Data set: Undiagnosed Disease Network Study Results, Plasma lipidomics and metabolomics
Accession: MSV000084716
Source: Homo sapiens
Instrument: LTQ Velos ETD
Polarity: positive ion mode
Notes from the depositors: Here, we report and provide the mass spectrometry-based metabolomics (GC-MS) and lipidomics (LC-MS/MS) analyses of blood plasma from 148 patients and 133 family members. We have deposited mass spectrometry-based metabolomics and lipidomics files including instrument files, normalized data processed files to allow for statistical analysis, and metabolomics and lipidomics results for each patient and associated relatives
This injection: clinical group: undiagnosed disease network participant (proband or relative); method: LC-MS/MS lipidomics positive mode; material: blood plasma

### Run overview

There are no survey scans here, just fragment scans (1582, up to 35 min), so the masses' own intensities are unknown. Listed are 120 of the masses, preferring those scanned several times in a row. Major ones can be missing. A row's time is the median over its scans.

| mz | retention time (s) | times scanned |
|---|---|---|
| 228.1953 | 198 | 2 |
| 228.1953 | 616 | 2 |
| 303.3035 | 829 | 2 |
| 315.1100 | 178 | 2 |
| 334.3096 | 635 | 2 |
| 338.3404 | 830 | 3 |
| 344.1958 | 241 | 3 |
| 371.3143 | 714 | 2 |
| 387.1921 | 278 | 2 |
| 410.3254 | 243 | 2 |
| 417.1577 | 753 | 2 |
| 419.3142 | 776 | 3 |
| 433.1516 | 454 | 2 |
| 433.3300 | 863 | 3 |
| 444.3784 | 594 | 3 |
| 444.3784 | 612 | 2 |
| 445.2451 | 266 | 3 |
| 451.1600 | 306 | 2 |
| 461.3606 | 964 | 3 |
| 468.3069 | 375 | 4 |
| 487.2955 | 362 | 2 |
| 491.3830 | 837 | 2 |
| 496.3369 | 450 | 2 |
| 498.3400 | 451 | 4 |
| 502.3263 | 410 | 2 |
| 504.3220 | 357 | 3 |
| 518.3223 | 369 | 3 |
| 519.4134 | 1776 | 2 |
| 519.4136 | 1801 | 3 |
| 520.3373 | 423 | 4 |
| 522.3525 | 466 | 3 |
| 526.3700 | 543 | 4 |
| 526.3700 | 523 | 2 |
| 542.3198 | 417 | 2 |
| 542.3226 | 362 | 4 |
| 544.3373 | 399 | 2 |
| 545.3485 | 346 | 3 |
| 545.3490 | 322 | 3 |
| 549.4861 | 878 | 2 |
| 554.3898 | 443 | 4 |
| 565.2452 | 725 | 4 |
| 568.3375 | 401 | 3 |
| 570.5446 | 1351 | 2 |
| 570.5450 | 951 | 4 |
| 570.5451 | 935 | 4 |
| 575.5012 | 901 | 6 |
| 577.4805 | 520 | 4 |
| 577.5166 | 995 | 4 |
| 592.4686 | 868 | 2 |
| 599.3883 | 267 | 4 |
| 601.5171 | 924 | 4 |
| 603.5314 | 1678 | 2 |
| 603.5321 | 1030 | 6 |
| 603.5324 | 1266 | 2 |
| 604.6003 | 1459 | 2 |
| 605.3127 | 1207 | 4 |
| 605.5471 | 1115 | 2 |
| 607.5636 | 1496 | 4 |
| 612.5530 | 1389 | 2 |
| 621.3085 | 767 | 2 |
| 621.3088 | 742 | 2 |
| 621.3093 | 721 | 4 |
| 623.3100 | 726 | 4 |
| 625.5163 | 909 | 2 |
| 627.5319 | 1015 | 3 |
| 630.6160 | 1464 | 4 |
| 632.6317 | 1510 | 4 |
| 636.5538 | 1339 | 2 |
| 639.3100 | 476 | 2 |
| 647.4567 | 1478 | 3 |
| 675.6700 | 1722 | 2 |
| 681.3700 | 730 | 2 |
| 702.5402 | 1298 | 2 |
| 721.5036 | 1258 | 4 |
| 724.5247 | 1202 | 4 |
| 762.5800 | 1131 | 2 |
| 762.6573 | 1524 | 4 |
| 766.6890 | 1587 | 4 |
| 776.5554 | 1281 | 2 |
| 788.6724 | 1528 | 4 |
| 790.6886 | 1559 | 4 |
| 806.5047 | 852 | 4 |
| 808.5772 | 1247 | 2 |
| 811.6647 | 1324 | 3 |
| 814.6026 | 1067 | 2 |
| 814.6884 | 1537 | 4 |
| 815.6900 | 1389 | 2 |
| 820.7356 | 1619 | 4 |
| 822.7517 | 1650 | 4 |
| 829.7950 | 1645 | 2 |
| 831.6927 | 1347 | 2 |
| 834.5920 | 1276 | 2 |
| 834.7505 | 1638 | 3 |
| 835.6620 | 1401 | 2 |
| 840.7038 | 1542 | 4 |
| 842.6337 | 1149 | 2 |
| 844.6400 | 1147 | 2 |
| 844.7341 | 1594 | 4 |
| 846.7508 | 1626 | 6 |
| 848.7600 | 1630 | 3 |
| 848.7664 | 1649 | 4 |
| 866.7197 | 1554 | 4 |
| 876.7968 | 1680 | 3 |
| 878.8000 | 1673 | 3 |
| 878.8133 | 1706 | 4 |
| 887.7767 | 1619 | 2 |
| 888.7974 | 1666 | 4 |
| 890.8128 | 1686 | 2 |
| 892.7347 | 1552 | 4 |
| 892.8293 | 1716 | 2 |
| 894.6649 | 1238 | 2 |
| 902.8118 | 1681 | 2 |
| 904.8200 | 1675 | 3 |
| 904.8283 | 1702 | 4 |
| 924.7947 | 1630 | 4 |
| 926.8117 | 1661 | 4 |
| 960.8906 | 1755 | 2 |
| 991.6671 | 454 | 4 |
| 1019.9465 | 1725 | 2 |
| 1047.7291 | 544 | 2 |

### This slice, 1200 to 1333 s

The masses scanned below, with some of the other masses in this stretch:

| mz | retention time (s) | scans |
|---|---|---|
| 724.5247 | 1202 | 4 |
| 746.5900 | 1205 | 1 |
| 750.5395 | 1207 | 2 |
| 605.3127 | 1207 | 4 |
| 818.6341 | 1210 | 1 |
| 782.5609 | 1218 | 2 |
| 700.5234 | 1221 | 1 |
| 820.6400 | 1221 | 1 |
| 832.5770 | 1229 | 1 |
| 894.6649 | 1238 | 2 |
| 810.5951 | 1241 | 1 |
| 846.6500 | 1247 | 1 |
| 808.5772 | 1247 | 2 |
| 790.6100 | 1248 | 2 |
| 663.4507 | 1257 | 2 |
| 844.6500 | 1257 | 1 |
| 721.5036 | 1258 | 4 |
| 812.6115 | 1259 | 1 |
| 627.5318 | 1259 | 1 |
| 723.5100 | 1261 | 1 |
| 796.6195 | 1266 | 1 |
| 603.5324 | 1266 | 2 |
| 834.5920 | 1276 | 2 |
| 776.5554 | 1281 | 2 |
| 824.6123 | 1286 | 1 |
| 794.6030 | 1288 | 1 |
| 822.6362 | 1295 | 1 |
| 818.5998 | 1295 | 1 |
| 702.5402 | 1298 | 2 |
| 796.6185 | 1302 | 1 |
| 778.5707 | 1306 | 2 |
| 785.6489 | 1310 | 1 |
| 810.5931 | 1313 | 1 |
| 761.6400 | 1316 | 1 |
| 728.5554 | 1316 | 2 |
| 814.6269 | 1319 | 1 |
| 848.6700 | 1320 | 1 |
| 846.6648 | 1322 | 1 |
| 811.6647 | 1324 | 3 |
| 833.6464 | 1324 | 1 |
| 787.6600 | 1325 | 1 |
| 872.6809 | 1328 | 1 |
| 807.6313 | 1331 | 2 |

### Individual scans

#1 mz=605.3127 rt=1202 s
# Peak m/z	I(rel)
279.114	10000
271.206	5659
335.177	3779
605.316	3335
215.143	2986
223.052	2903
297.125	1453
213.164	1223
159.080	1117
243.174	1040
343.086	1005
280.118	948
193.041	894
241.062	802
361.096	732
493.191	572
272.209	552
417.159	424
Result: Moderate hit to Bis (2,4-di-tert-butylphenyl) pentaerythritol diphosphite, CC(C)(C)c1ccc(OP2OCC3(CO2)COP(Oc2ccc(C(C)(C)C)cc2C(C)(C)C)OC3)c(C(C)(C)C)c1; C33H50O6P2 as [M+H]+. The formula is firmer than the structure.
Annotated peaks: 159.080 = C11H11O+ | 213.164 = C16H21+ | 215.143 = C15H19O+ | 223.052 = C11H12O3P+ | 243.174 = C17H23O+ | 271.206 = C19H27O+ | 279.114 = C15H20O3P+ | 335.177 = C19H28O3P+ | 605.316 = precursor

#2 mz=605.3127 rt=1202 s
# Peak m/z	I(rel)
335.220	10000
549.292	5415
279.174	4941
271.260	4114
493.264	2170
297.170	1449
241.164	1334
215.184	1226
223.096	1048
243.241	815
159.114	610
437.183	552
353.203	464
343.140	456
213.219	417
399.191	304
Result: Composition C33H51O6P2+; not identified further. A better scan would help confirm this.

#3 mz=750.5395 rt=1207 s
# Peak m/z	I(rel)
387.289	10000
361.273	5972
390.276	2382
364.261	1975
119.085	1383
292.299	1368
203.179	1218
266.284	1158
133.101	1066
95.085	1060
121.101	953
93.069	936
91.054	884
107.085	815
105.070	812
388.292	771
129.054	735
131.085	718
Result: Composition C43H77NO7P+; not identified further. (p = 1.00).
Annotated peaks: 91.054 = C7H7+ | 93.069 = C7H9+ | 95.085 = C7H11+ | 105.070 = C8H9+ | 107.085 = C8H11+ | 119.085 = C9H11+ | 121.101 = C9H13+ | 129.054 = C6H9O3+ | 131.085 = C10H11+ | 133.101 = C10H13+ | 203.179 = C15H23+ | 266.284 = C18H36N+ | 292.299 = C20H38N+ | 361.273 = C23H37O3+ | 364.261 = C18H39NO4P+ | 387.289 = C25H39O3+ | 390.276 = C20H41NO4P+

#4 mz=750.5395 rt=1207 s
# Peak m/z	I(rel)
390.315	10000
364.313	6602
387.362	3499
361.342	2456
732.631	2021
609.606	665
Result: Ion formula probably C43H77NO7P+. A better scan would help confirm this. (p = 0.73).
Annotated peaks: 387.362 = C27H47O+ | 390.315 = C28H40N+

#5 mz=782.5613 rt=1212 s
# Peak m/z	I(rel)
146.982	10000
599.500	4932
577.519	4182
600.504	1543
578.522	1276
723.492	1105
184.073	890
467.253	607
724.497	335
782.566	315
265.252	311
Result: Lipid PC 34:1 (C42H82NO8P, [M+Na]+); chains and positions are not fixed. (p = 0.95).
Annotated peaks: 146.982 = C2H5NaO4P+ | 467.253 = C23H41NaO6P+ | 723.492 = C39H73NaO8P+ (loss of C3H9N) | 782.566 = precursor

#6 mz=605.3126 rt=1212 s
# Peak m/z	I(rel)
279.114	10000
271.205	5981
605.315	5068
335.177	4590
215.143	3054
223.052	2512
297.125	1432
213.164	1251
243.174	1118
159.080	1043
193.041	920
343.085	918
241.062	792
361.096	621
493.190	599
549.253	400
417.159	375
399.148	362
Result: [M+H]+ of Bis (2,4-di-tert-butylphenyl) pentaerythritol diphosphite (C33H50O6P2); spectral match. CC(C)(C)c1ccc(OP2OCC3(CO2)COP(Oc2ccc(C(C)(C)C)cc2C(C)(C)C)OC3)c(C(C)(C)C)c1.
Annotated peaks: 159.080 = C11H11O+ | 213.164 = C16H21+ | 215.143 = C15H19O+ | 223.052 = C11H12O3P+ | 243.174 = C17H23O+ | 271.205 = C19H27O+ | 279.114 = C15H20O3P+ | 335.177 = C19H28O3P+ | 605.315 = precursor

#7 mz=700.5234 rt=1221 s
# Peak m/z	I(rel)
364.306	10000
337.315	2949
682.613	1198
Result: Ion formula probably C39H75NO7P+. A better scan would help confirm this.

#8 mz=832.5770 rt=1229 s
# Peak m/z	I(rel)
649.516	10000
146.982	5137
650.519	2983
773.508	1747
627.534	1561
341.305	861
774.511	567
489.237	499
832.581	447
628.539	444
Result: Composition C46H84NNaO8P+; not identified further. (p = 0.91).
Annotated peaks: 146.982 = C2H5NaO4P+ | 341.305 = C21H41O3+ | 489.237 = C25H39NaO6P+ | 773.508 = C43H75NaO8P+ (loss of C3H9N) | 832.581 = precursor

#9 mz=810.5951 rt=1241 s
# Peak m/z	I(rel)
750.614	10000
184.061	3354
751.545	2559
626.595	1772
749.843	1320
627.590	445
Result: Likely formula C46H84NO8P ([M+H]+, ion C46H85NO8P+). (p = 0.89). Likely class: Glycerophospholipids. A better scan would help confirm this.
Annotated peaks: 627.590 = C39H79O5+

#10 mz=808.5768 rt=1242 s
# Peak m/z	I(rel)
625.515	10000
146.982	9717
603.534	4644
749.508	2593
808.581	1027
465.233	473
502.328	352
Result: Ion formula probably C44H84NNaO8P+. (p = 0.64). Likely class: Glycerophospholipids.
Annotated peaks: 146.982 = C2H5NaO4P+ | 749.508 = C41H75NaO8P+ (loss of C3H9N) | 808.581 = precursor

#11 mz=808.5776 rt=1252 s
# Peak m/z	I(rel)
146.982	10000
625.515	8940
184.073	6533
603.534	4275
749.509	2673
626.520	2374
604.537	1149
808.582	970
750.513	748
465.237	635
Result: A weak lead: PC 36:2, C44H84NO8P, [M+Na]+. A better scan would help confirm this. (p = 0.65).
Annotated peaks: 146.982 = C2H5NaO4P+ | 465.237 = C23H39NaO6P+ | 749.509 = C41H75NaO8P+ (loss of C3H9N) | 808.582 = precursor

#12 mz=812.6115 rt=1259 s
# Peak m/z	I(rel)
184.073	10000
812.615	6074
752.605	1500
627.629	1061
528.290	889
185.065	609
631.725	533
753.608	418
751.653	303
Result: Fragments are those of a phosphatidylcholine. Mass fits PC 38:3, C46H86NO8P, as [M+H]+.
Annotated peaks: 184.073 = C5H15NO4P+ | 627.629 = C40H83O4+ | 812.615 = precursor

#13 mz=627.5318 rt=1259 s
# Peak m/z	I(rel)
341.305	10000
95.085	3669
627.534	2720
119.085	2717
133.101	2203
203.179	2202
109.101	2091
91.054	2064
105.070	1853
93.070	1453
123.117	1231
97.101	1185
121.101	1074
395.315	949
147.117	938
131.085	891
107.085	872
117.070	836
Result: Likely formula C41H72O5 ([M+H-H2O]+, ion C41H71O4+). (p = 0.95).
Annotated peaks: 91.054 = C7H7+ | 93.070 = C7H9+ | 95.085 = C7H11+ | 97.101 = C7H13+ | 105.070 = C8H9+ | 107.085 = C8H11+ | 109.101 = C8H13+ | 117.070 = C9H9+ | 119.085 = C9H11+ | 121.101 = C9H13+ | 123.117 = C9H15+ | 131.085 = C10H11+ | 133.101 = C10H13+ | 147.117 = C11H15+ | 203.179 = C15H23+ | 341.305 = C21H41O3+ | 395.315 = C24H43O4+ | 627.534 = precursor

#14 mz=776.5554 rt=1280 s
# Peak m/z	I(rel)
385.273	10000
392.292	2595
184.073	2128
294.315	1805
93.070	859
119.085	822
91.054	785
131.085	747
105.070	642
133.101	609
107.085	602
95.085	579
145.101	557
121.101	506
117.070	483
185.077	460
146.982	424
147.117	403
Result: Composition C45H79NO7P+; not identified further. (p = 1.00). Likely class: Glycerophospholipids.
Annotated peaks: 91.054 = C7H7+ | 93.070 = C7H9+ | 95.085 = C7H11+ | 105.070 = C8H9+ | 107.085 = C8H11+ | 117.070 = C9H9+ | 119.085 = C9H11+ | 121.101 = C9H13+ | 131.085 = C10H11+ | 133.101 = C10H13+ | 145.101 = C11H13+ | 147.117 = C11H15+ | 184.073 = C5H15NO4P+ | 294.315 = C20H40N+ | 385.273 = C25H37O3+ | 392.292 = C20H43NO4P+

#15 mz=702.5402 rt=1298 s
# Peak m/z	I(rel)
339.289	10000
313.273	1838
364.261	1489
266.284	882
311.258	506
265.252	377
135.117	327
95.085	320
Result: Likely formula C39H76NO7P ([M+H]+, ion C39H77NO7P+). (p = 0.99).
Annotated peaks: 266.284 = C18H36N+ | 311.258 = C19H35O3+ | 313.273 = C19H37O3+ | 339.289 = C21H39O3+ | 364.261 = C18H39NO4P+

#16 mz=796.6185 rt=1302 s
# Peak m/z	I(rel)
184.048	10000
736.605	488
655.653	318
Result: Ion formula probably C46H87NO7P+. A better scan would help confirm this.

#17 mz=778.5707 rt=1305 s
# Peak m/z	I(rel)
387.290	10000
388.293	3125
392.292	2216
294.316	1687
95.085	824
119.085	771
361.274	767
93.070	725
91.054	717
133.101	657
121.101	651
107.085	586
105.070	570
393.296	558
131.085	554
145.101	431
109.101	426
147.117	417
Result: Composition C45H81NO7P+; not identified further. (p = 1.00).
Annotated peaks: 91.054 = C7H7+ | 93.070 = C7H9+ | 95.085 = C7H11+ | 105.070 = C8H9+ | 107.085 = C8H11+ | 109.101 = C8H13+ | 119.085 = C9H11+ | 121.101 = C9H13+ | 131.085 = C10H11+ | 133.101 = C10H13+ | 145.101 = C11H13+ | 147.117 = C11H15+ | 294.316 = C20H40N+ | 361.274 = C23H37O3+ | 387.290 = C25H39O3+

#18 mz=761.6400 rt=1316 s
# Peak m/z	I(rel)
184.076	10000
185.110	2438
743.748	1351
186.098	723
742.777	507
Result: A weak lead: SM 38:1;O2, C43H87N2O6P, [M+H]+. The selected precursor is its M+2 isotope peak. (p = 0.65)

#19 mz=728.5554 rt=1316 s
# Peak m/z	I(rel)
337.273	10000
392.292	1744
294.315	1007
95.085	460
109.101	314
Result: Composition C41H79NO7P+; not identified further. (p = 1.00).
Annotated peaks: 95.085 = C7H11+ | 294.315 = C20H40N+ | 337.273 = C21H37O3+ | 392.292 = C20H43NO4P+

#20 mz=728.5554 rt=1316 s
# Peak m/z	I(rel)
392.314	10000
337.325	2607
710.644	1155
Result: Ion formula probably C41H79NO7P+. A better scan would help confirm this. (p = 0.80).
Annotated peaks: 392.314 = C24H42NO3+

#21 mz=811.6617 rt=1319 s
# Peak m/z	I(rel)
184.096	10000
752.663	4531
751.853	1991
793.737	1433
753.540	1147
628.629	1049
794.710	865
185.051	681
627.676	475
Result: A weak lead: SM 42:3;O2, C47H91N2O6P, [M+H]+. A better scan would help confirm this. (p = 0.63).
Annotated peaks: 184.096 = C9H14NO3+ | 627.676 = C45H87+

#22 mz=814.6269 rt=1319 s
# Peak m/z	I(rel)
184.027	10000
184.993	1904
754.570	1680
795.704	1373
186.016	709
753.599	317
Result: Ion formula probably C46H89NO8P+. A better scan would help confirm this. (p = 0.69).
Annotated peaks: 184.027 = C8H9O3P+• | 186.016 = C3H9NO6P+ | 754.570 = C43H81NO7P+ (loss of C3H8O)

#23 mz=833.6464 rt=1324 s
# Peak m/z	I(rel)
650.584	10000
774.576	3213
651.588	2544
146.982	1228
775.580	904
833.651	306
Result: Appears at about the same time as scan 21, and together they fit one molecule, C47H91N2O6P, as [M+H]+ there and [M+Na]+ here. So this ion is probably C47H91N2NaO6P+.
Annotated peaks: 146.982 = C2H5NaO4P+ | 774.576 = C44H82NNaO6P+ (loss of C3H9N) | 833.651 = precursor

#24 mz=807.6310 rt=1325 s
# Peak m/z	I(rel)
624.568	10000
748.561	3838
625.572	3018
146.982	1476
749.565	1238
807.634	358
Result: Lipid SM 40:2;O2 (C45H89N2O6P, [M+Na]+); chains and positions are not fixed. (p = 0.94).
Annotated peaks: 146.982 = C2H5NaO4P+ | 748.561 = C42H80NNaO6P+ (loss of C3H9N) | 807.634 = precursor

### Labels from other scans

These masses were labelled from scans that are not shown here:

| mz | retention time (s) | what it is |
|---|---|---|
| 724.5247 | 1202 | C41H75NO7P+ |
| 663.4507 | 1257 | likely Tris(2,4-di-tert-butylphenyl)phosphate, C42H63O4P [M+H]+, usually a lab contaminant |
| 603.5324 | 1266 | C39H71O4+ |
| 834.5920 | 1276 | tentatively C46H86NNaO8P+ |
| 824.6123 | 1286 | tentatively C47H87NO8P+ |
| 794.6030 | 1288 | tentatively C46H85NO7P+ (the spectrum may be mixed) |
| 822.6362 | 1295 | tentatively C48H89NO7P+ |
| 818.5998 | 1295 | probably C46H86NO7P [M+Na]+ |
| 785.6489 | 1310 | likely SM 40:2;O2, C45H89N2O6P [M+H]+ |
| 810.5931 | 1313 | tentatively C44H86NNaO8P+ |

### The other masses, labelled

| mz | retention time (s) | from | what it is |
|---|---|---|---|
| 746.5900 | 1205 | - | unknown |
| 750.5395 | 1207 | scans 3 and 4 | C43H77NO7P+ |
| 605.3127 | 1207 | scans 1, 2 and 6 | putatively Bis (2,4-di-tert-butylphenyl) pentaerythritol diphosphite, C33H50O6P2 [M+H]+, usually a lab contaminant |
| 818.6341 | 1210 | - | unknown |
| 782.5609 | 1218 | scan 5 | PC 34:1, C42H82NO8P [M+Na]+ |
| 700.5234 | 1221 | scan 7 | tentatively C39H75NO7P+ |
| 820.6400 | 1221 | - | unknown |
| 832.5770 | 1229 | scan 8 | C46H84NNaO8P+ |
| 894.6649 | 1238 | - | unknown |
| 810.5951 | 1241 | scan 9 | probably C46H84NO8P [M+H]+ |
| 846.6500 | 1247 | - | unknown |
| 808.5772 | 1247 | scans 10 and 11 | tentatively PC 36:2, C44H84NO8P [M+Na]+ |
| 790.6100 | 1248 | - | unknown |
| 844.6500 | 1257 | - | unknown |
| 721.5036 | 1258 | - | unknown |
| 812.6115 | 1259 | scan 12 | PC 38:3, C46H86NO8P [M+H]+ |
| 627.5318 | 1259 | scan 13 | probably C41H72O5 [M+H-H2O]+ |
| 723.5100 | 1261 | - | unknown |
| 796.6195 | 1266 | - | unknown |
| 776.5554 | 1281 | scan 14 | C45H79NO7P+ |
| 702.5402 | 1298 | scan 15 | probably C39H76NO7P [M+H]+ |
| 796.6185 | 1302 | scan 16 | tentatively C46H87NO7P+ |
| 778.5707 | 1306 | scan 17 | C45H81NO7P+ |
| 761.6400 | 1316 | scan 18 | perhaps an isotope peak of C43H88N2O6P+ |
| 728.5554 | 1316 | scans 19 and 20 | C41H79NO7P+ |
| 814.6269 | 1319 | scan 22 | tentatively C46H89NO8P+ |
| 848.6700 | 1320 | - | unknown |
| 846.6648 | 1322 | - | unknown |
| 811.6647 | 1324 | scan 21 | tentatively SM 42:3;O2, C47H91N2O6P [M+H]+ |
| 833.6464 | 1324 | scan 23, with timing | probably [M+Na]+ of the molecule that gives 811.6647 (tentatively SM 42:3;O2) |
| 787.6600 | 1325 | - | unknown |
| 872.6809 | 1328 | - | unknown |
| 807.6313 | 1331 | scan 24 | SM 40:2;O2, C45H89N2O6P [M+Na]+ |

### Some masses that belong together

- At 1324 s, 2 masses probably come from one molecule, tentatively SM 42:3;O2 (C47H91N2O6P): 811.6647 [M+H]+ and 833.6464 [M+Na]+.